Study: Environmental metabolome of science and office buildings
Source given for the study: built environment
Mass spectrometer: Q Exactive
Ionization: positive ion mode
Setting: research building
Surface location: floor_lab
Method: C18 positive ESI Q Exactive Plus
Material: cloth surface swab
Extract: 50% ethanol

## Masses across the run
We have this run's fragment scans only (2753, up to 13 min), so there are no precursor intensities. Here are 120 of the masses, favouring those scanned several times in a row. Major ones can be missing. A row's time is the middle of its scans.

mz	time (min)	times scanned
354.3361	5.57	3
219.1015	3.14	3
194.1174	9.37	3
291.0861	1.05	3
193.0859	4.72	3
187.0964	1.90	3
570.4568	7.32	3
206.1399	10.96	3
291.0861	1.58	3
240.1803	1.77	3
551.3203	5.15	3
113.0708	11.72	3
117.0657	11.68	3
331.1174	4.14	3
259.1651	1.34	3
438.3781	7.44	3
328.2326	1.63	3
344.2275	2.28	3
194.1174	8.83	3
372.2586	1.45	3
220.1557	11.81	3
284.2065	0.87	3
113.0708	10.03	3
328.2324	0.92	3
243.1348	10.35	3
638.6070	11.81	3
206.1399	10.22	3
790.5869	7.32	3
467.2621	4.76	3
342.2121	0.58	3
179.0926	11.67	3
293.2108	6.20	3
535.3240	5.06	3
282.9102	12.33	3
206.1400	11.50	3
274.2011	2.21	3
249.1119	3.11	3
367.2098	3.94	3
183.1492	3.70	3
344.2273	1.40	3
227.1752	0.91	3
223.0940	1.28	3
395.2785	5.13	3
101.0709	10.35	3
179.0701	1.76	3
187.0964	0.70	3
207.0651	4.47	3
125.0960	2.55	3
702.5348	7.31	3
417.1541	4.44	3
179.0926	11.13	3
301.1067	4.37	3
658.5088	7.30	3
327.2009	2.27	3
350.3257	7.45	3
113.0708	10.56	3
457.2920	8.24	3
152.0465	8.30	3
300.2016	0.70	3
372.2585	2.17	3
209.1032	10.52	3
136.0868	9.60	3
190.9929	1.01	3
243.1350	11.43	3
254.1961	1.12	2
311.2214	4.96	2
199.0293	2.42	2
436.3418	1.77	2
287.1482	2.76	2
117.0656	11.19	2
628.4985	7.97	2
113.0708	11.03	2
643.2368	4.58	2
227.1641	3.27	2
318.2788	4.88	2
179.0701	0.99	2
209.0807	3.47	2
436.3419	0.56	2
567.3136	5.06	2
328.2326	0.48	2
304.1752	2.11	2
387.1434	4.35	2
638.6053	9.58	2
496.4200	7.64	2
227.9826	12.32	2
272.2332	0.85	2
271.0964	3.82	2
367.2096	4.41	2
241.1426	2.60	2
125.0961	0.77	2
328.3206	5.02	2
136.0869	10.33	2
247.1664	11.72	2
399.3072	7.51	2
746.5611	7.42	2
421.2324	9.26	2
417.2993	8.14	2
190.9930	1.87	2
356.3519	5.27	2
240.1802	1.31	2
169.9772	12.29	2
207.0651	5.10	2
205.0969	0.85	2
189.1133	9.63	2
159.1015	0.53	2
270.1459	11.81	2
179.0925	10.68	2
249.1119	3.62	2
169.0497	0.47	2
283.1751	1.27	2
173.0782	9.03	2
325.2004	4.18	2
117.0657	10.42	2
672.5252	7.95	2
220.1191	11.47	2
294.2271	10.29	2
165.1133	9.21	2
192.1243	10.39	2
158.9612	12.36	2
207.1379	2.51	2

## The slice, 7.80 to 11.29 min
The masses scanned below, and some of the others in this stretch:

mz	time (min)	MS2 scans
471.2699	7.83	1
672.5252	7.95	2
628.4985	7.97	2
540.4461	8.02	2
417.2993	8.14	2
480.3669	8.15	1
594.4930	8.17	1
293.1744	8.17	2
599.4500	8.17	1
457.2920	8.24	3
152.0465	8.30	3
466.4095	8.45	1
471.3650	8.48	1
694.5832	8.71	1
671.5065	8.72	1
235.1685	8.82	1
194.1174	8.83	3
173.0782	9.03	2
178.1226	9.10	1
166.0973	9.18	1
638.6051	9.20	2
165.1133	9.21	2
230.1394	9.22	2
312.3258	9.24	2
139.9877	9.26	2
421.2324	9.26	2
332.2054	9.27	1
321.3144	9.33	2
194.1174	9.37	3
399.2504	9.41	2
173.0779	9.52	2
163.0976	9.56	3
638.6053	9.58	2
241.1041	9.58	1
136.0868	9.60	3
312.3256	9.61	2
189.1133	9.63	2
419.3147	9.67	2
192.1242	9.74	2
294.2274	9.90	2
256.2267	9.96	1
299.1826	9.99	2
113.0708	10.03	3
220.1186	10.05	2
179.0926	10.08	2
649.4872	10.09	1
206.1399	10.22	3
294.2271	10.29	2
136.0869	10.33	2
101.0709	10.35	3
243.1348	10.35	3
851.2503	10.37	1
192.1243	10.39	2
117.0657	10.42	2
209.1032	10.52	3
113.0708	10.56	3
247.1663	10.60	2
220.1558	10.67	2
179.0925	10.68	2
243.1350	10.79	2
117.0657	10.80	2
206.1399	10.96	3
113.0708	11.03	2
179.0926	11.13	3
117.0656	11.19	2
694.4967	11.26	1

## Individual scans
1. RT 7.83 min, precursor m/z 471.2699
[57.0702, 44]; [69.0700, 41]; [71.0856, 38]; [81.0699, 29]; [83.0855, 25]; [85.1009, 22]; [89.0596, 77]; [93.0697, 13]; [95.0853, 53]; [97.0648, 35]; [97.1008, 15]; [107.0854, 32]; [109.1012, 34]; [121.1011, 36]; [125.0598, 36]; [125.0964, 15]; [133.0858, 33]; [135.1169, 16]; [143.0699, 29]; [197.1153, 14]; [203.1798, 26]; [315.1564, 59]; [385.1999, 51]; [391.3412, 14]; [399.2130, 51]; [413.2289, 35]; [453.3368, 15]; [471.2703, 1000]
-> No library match. Candidate ion formulas, none certain: C21H44O9P+, score 0.10. Small ions: 143.0699 C7H11O3+, 135.1169 C10H15+, 133.0858 C6H13O3+, 125.0964 C8H13O+, 125.0598 C7H9O2+, 121.1011 C9H13+, 109.1012 C8H13+, 107.0854 C8H11+, 97.1008 C7H13+, 97.0648 C6H9O+, 95.0853 C7H11+, 93.0697 C7H9+, 89.0596 C4H9O2+, 85.1009 C6H13+, 83.0855 C6H11+, 81.0699 C6H9+, 71.0856 C5H11+, 69.0700 C5H9+, 57.0702 C4H9+. Commonly read as 133.0858 (polyethylene glycol unit), 89.0596 (polyethylene glycol unit), though other structures fit.

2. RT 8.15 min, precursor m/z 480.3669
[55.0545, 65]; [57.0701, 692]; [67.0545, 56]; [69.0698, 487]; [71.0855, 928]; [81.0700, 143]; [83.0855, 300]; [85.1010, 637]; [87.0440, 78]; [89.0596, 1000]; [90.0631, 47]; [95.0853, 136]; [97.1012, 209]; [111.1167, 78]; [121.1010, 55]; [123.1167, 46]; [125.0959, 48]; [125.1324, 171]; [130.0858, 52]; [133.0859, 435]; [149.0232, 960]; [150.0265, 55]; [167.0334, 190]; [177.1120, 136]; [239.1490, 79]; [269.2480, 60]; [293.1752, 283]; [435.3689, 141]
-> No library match. No confident formula. Small ions: 133.0859 C6H13O3+, 130.0858 C6H12NO2+, 125.1324 C9H17+, 121.1010 C9H13+, 111.1167 C8H15+, 97.1012 C7H13+, 95.0853 C7H11+, 89.0596 C4H9O2+, 87.0440 C4H7O2+, 85.1010 C6H13+, 83.0855 C6H11+, 81.0700 C6H9+, 71.0855 C5H11+, 69.0698 C5H9+, 67.0545 C5H7+, 57.0701 C4H9+, 55.0545 C4H7+. Commonly read as 133.0859 (polyethylene glycol unit), 89.0596 (polyethylene glycol unit), though other structures fit.

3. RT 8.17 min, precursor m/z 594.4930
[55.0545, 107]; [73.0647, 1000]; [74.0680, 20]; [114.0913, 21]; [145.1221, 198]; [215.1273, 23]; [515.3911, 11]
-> Best ion formula, uncertain: C32H68NO8+.
Peak formulas, by exact mass:
55.0545 = C4H7+
73.0647 = C4H9O+
145.1221 = C8H17O2+
Candidates for C32H64O8 [M+NH4]+, with the chance of each:
1,6,11,16,21,26,31,36-octaoxacyclotetracontane, C1CCOCCCCOCCCCOCCCCOCCCCOCCCCOCCCCOCCCCOC1: 32%
none of these: 68%

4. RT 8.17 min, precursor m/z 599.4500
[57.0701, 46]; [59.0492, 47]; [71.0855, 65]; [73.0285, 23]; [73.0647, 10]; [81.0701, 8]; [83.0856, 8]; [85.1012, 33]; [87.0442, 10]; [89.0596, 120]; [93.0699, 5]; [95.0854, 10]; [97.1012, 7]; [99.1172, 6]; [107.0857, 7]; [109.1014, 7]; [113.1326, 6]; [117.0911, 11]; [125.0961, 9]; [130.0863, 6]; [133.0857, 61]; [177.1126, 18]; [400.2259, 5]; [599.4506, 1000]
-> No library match. Candidate ion formulas, none certain: C34H63O8+, score 0.50. If right, neutral C34H62O8, [M+H]+. Under C34H63O8+: fragments: 125.0961 C8H13O+, 117.0911 C6H13O2+, 113.1326 C8H17+, 109.1014 C8H13+, 107.0857 C8H11+, 99.1172 C7H15+, 97.1012 C7H13+, 95.0854 C7H11+, 93.0699 C7H9+, 87.0442 C4H7O2+, 85.1012 C6H13+, 83.0856 C6H11+, 81.0701 C6H9+, 73.0647 C4H9O+, 73.0285 C3H5O2+, 71.0855 C5H11+, 59.0492 C3H7O+, 57.0701 C4H9+.

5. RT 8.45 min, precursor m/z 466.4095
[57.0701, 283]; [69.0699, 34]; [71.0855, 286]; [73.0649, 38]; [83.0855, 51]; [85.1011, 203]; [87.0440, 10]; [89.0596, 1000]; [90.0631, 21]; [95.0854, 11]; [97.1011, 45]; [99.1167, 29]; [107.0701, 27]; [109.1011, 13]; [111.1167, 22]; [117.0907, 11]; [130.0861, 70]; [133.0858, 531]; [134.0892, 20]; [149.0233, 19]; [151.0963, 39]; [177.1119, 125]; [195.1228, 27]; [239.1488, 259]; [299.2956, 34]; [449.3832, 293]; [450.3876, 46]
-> [M+NH4]+ of C25H52O6; a weak lead is CCCCCCCCCCCCCCCOCCOCCOCCOCCOCCO or something close to it. Likely class: Organooxygen compounds.
Peak formulas, by exact mass:
57.0701 = C4H9+
71.0855 = C5H11+
83.0855 = C6H11+
85.1011 = C6H13+
97.1011 = C7H13+
239.1488 = C10H23O6+
449.3832 = C25H53O6+ loss of NH3

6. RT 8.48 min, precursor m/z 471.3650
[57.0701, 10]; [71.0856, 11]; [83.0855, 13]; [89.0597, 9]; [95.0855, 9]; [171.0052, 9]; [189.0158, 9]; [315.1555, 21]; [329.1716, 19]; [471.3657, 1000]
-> Elutes with scan 5, and the two masses fit one molecule, C25H52O6, as [M+NH4]+ there and [M+Na]+ here. That would make the ion C25H52NaO6+.

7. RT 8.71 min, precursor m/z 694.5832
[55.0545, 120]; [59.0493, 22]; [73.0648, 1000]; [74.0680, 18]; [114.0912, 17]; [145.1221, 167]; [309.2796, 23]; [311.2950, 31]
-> Best ion formula, uncertain: C38H80NO9+.
Peak formulas, by exact mass:
55.0545 = C4H7+
73.0648 = C4H9O+
145.1221 = C8H17O2+

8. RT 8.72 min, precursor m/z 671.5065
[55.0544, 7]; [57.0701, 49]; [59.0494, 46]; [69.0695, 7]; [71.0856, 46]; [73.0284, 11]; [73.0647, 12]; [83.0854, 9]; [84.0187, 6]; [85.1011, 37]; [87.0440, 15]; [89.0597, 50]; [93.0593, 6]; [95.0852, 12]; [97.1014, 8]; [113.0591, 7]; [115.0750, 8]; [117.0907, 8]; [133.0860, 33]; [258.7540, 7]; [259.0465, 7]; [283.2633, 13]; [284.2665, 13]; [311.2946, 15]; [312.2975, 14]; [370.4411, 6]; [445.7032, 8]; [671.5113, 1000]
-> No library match. Candidate ion formulas, none certain: C38H71O9+, score 0.21. Small ions: 133.0860 C6H13O3+, 117.0907 C6H13O2+, 115.0750 C6H11O2+, 97.1014 C7H13+, 95.0852 C7H11+, 89.0597 C4H9O2+, 87.0440 C4H7O2+, 85.1011 C6H13+, 83.0854 C6H11+, 73.0647 C4H9O+, 73.0284 C3H5O2+, 71.0856 C5H11+, 69.0695 C5H9+, 59.0494 C3H7O+, 57.0701 C4H9+, 55.0544 C4H7+. Commonly read as 133.0860 (polyethylene glycol unit), 89.0597 (polyethylene glycol unit), though other structures fit.

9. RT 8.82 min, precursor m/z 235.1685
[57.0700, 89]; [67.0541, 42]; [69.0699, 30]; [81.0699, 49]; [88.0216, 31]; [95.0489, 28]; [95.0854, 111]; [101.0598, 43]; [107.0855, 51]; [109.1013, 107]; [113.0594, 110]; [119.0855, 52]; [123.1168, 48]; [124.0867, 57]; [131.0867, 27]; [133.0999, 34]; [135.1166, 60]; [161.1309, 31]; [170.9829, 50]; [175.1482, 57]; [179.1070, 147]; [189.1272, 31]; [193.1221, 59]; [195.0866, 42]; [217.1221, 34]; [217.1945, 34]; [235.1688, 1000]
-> Ion C15H23O2+, likely [M+H]+ of C15H22O2; structure open.
Peak formulas, by exact mass:
57.0700 = C4H9+
67.0541 = C5H7+
69.0699 = C5H9+
81.0699 = C6H9+
95.0489 = C6H7O+
95.0854 = C7H11+
101.0598 = C5H9O2+
107.0855 = C8H11+
109.1013 = C8H13+
113.0594 = C6H9O2+
119.0855 = C9H11+
123.1168 = C9H15+
135.1166 = C10H15+
175.1482 = C13H19+ loss of C2H4O2
179.1070 = C11H15O2+ loss of C4H8
189.1272 = C13H17O+ loss of C2H6O
193.1221 = C12H17O2+ loss of C3H6
235.1688 = precursor
Candidates for C15H22O2 [M+H]+, with the chance of each:
3,5-Ditert-butyl-4-hydroxybenzaldehyde, CC(C)(C)c1cc(C=O)cc(C(C)(C)C)c1O: 12%
3,7,11-trimethyldodeca-2,4,6,10-tetraenoic acid, CC(C)=CCCC(C)=CC=CC(C)=CC(=O)O: 4%
none of these: 84%

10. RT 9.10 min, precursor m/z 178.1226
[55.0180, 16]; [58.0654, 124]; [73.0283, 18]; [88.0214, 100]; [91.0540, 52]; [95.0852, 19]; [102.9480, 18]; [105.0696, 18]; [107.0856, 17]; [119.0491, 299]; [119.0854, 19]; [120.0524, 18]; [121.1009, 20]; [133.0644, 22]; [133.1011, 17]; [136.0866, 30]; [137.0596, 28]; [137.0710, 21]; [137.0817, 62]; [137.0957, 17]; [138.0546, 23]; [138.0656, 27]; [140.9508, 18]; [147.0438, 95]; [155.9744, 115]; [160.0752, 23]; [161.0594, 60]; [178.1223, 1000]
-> Ion C11H16NO+, likely [M+H]+ of C11H15NO; structure open.
Peak formulas, by exact mass:
55.0180 = C3H3O+
58.0654 = C3H8N+
91.0540 = C7H7+ loss of C4H9NO
95.0852 = C7H11+ loss of C4H5NO
105.0696 = C8H9+ loss of C3H7NO
107.0856 = C8H11+ loss of C3H5NO
119.0491 = C8H7O+ loss of C3H9N
119.0854 = C9H11+ loss of C2H5NO
121.1009 = C9H13+ loss of C2H3NO
133.0644 = C9H9O+ loss of C2H7N
133.1011 = C10H13+ loss of CH3NO
137.0957 = C9H13O+ loss of C2H3N
178.1223 = precursor

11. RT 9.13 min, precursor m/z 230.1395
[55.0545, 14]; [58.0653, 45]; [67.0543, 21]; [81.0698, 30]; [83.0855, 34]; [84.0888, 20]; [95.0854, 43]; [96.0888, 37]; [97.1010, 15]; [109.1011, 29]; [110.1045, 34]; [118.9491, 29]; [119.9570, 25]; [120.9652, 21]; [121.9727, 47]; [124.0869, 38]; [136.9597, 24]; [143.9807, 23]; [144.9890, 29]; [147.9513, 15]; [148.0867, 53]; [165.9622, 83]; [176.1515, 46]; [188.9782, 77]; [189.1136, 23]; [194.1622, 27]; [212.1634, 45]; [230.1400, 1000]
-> The ion is C12H16N5+. A better scan would help confirm this.

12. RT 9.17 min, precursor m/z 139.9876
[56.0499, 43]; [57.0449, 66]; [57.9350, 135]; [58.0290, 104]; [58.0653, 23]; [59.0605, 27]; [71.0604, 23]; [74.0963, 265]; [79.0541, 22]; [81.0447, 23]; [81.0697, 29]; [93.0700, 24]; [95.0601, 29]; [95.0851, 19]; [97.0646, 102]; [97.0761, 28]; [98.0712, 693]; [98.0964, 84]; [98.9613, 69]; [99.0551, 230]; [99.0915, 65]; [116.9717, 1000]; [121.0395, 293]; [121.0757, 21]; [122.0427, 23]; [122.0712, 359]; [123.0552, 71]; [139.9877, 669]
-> Likely inorganic or metal-containing ion. A better scan would help confirm this.

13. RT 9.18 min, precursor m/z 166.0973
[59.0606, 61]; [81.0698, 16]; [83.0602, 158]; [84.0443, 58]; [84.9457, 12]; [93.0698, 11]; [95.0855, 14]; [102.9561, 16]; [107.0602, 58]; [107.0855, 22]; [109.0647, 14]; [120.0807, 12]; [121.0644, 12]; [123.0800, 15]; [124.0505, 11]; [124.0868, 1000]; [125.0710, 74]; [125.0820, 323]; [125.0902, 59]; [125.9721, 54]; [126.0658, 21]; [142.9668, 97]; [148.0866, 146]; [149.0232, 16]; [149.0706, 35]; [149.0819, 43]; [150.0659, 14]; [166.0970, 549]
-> Ion C8H12N3O+, likely [M+H]+ of C8H11N3O; structure open.
Peak formulas, by exact mass:
59.0606 = C2H7N2+
83.0602 = C4H7N2+ loss of C4H5NO
84.0443 = C4H6NO+ loss of C4H6N2
107.0602 = C6H7N2+ loss of C2H5NO
124.0868 = C6H10N3+ loss of C2H2O
125.0710 = C6H9N2O+ loss of C2H3N
148.0866 = C8H10N3+ loss of H2O
166.0970 = precursor
Candidates for C8H11N3O [M+H]+, with the chance of each:
N-(2,5-dimethylpyrimidin-4-yl)acetamide, CC(=O)Nc1nc(C)ncc1C (in silico): 9%
CC(=O)Nc1cnc(C)nc1C (in silico): 4%
CC(=O)Nc1nc(C)cnc1C (in silico): 4%
none of these: 83%

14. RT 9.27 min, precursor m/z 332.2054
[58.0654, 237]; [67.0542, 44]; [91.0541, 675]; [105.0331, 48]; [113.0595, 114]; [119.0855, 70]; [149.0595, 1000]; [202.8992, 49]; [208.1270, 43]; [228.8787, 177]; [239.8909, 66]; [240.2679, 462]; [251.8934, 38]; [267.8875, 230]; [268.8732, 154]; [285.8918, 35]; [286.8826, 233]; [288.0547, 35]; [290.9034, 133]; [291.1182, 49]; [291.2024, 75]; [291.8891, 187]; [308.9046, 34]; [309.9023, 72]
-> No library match. No confident formula. Small ions: 119.0855 C9H11+, 113.0595 C6H9O2+, 91.0541 C7H7+, 58.0654 C3H8N+. Commonly read as 91.0541 (benzyl or tropylium), though other structures fit.

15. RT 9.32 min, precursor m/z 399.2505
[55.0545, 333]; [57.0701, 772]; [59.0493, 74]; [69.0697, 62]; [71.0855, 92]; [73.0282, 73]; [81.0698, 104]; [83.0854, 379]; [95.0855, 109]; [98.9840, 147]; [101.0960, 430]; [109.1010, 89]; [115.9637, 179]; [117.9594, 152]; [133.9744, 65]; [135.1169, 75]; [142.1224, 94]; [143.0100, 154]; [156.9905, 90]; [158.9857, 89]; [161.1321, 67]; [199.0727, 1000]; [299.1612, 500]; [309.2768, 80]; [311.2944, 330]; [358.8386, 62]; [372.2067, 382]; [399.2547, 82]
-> [M+H]+ of C18H39O7P, probably Tri(butoxyethyl)phosphate, CCCCOCCOP(=O)(OCCOCCCC)OCCOCCCC. Likely class: Organic phosphoric acids and derivatives.
Peak formulas, by exact mass:
55.0545 = C4H7+
57.0701 = C4H9+ (piece *CCCC)
59.0493 = C3H7O+
69.0697 = C5H9+
71.0855 = C5H11+
73.0282 = C3H5O2+
81.0698 = C6H9+
83.0854 = C6H11+
95.0855 = C7H11+
98.9840 = H4O4P+
101.0960 = C6H13O+ (piece *CCOCCCC)
109.1010 = C8H13+
135.1169 = C10H15+
143.0100 = C2H8O5P+
156.9905 = C2H6O6P+
161.1321 = C12H17+
199.0727 = C6H16O5P+
299.1612 = C12H28O6P+ (piece *OP(=O)(OCCOCCCC)OCCOCCCC)
399.2547 = precursor
Candidates for C18H39O7P [M+H]+, with the chance of each:
Tri(butoxyethyl)phosphate, CCCCOCCOP(=O)(OCCOCCCC)OCCOCCCC: 76%
none of these: 24%

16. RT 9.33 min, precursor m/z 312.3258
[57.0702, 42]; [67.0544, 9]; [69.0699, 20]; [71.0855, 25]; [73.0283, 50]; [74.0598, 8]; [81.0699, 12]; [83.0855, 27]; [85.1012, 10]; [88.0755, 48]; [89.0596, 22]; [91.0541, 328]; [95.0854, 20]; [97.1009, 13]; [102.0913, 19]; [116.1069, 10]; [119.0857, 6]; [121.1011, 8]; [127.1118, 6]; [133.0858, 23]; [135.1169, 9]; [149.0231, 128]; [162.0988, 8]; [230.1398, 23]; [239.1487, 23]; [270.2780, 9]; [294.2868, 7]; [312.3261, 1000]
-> The ion is C20H42NO+. May be an in-source fragment.

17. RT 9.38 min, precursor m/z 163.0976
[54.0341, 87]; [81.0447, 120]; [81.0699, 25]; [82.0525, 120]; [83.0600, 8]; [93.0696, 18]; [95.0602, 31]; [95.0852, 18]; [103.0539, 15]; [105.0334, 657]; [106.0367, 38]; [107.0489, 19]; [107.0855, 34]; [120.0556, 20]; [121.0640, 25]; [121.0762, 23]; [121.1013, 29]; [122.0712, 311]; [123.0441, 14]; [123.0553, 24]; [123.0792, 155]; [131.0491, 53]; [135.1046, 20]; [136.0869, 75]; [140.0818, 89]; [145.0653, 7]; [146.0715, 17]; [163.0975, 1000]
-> The ion is C8H11N4+.
Peak formulas, by exact mass:
54.0341 = C3H4N+
81.0447 = C4H5N2+ loss of C4H6N2
95.0602 = C5H7N2+ loss of C3H4N2
122.0712 = C6H8N3+ loss of C2H3N
123.0792 = C6H9N3+•
136.0869 = C7H10N3+ loss of HCN
163.0975 = precursor

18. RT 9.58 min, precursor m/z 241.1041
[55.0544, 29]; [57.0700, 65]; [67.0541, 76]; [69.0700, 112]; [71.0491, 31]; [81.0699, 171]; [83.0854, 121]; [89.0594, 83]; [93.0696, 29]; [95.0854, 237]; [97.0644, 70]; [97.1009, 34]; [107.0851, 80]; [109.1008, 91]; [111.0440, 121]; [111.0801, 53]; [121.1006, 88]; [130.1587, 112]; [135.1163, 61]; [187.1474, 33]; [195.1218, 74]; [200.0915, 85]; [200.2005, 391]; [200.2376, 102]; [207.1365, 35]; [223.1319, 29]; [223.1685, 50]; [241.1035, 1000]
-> Best ion formula, uncertain: C10H18NaO5+.
Peak formulas, by exact mass:
55.0544 = C4H7+
57.0700 = C4H9+
67.0541 = C5H7+
69.0700 = C5H9+
71.0491 = C4H7O+
81.0699 = C6H9+
83.0854 = C6H11+
89.0594 = C4H9O2+
93.0696 = C7H9+
95.0854 = C7H11+
97.0644 = C6H9O+
97.1009 = C7H13+
107.0851 = C8H11+
109.1008 = C8H13+
111.0440 = C6H7O2+
111.0801 = C7H11O+
121.1006 = C9H13+
241.1035 = precursor

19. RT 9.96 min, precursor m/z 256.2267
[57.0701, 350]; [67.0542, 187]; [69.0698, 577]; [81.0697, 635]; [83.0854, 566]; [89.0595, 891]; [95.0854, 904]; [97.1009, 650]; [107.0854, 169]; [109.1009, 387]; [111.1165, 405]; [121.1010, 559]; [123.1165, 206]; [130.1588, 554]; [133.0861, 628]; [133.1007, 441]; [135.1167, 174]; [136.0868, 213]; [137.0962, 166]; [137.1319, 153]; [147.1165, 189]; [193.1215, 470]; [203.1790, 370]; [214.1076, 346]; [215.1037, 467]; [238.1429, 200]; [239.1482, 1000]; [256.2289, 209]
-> Best ion formula, uncertain: C15H30NO2+.
Peak formulas, by exact mass:
57.0701 = C4H9+
67.0542 = C5H7+
69.0698 = C5H9+
81.0697 = C6H9+
83.0854 = C6H11+
95.0854 = C7H11+
97.1009 = C7H13+
107.0854 = C8H11+
109.1009 = C8H13+
111.1165 = C8H15+
121.1010 = C9H13+
123.1165 = C9H15+
133.1007 = C10H13+
135.1167 = C10H15+
137.0962 = C9H13O+
137.1319 = C10H17+
203.1790 = C15H23+ loss of 2 H2O + NH3
256.2289 = precursor

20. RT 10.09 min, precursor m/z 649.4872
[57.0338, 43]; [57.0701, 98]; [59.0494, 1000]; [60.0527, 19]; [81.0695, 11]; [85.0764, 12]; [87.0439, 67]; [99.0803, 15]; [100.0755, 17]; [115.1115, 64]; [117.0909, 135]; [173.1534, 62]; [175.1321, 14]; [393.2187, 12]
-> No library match. Candidate ion formulas, none certain: C35H69O10+, score 0.80. If right, neutral C35H68O10, [M+H]+. Under C35H69O10+: fragments: 173.1534 C10H21O2+, 117.0909 C6H13O2+, 115.1115 C7H15O+, 87.0439 C4H7O2+, 59.0494 C3H7O+, 57.0701 C4H9+, 57.0338 C3H5O+.

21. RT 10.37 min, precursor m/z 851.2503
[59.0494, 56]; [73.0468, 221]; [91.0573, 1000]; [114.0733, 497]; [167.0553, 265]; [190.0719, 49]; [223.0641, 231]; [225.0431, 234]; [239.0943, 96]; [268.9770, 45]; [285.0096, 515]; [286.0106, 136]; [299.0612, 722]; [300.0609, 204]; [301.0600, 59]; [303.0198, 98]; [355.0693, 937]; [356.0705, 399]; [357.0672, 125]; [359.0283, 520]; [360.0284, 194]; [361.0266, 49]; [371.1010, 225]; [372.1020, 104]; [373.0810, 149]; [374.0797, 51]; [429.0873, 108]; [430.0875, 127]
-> Likely siloxane background ion.

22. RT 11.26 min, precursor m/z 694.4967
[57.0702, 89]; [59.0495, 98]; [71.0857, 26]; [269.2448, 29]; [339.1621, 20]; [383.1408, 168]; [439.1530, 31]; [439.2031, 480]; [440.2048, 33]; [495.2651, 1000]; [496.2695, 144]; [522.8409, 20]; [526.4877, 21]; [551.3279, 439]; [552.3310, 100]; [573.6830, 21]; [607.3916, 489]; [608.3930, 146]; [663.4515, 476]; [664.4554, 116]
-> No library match. No confident formula. Small ions: 59.0495 C3H7O+, 57.0702 C4H9+.

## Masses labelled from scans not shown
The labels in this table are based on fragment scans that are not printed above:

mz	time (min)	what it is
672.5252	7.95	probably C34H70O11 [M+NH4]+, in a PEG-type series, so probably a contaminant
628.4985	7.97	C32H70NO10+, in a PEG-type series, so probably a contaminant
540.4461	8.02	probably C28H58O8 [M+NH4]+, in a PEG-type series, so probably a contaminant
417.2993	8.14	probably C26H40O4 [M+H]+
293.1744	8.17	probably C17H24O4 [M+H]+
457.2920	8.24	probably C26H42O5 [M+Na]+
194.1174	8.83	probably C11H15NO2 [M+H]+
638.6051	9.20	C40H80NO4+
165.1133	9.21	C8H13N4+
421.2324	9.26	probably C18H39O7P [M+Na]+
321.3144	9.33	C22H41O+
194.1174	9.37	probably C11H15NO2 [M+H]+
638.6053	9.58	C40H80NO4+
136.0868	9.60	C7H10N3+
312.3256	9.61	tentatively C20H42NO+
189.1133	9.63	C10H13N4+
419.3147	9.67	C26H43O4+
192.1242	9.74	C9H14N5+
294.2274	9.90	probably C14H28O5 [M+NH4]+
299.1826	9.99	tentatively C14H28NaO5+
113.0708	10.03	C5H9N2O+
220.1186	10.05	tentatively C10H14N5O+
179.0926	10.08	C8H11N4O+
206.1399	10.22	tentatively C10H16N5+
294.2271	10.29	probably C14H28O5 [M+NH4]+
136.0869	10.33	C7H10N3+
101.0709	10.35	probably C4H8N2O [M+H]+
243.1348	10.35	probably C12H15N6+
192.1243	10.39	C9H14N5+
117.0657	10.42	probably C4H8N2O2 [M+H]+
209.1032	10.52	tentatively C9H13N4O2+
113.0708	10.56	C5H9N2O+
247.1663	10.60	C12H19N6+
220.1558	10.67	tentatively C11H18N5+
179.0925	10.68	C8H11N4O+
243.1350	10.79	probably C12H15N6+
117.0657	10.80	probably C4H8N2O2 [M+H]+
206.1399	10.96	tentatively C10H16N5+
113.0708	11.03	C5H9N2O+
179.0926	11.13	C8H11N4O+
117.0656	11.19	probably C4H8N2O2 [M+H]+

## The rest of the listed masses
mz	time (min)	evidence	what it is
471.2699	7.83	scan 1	unknown
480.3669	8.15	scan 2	unknown
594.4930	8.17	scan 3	tentatively C32H68NO8+
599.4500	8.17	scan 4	unknown
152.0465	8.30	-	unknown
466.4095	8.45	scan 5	tentatively CCCCCCCCCCCCCCCOCCOCCOCCOCCOCCO or an isomer, C25H52O6 [M+NH4]+, usually a lab contaminant
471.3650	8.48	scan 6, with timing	probably [M+Na]+ of the molecule that gives 466.4095 (tentatively CCCCCCCCCCCCCCCOCCOCCOCCOCCOCCO or an isomer), usually a lab contaminant
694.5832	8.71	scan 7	tentatively C38H80NO9+
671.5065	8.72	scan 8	unknown
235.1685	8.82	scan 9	probably C15H22O2 [M+H]+
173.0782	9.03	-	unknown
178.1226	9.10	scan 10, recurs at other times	probably C11H15NO [M+H]+ (perhaps background, or a peak's tail)
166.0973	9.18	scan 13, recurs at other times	probably C8H11N3O [M+H]+ (perhaps background, or a peak's tail)
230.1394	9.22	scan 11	probably C12H16N5+
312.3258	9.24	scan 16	probably C20H42NO+
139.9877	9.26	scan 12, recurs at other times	probably an inorganic or metal-containing ion (perhaps background, or a peak's tail)
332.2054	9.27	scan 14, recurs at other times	unknown (perhaps background, or a peak's tail)
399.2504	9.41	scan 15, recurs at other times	likely Tri(butoxyethyl)phosphate, C18H39O7P [M+H]+, usually a lab contaminant (perhaps background, or a peak's tail)
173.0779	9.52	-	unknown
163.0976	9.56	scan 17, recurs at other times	C8H11N4+ (perhaps background, or a peak's tail)
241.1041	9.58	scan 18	tentatively C10H18NaO5+
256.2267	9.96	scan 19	tentatively C15H30NO2+
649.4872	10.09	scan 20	unknown
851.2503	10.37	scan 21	probably a siloxane background ion
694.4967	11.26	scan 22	unknown

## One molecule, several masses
- At 8.45 min, 2 masses probably come from one molecule, tentatively CCCCCCCCCCCCCCCOCCOCCOCCOCCOCCO or an isomer (C25H52O6), usually a lab contaminant: 466.4095 [M+NH4]+ and 471.3650 [M+Na]+.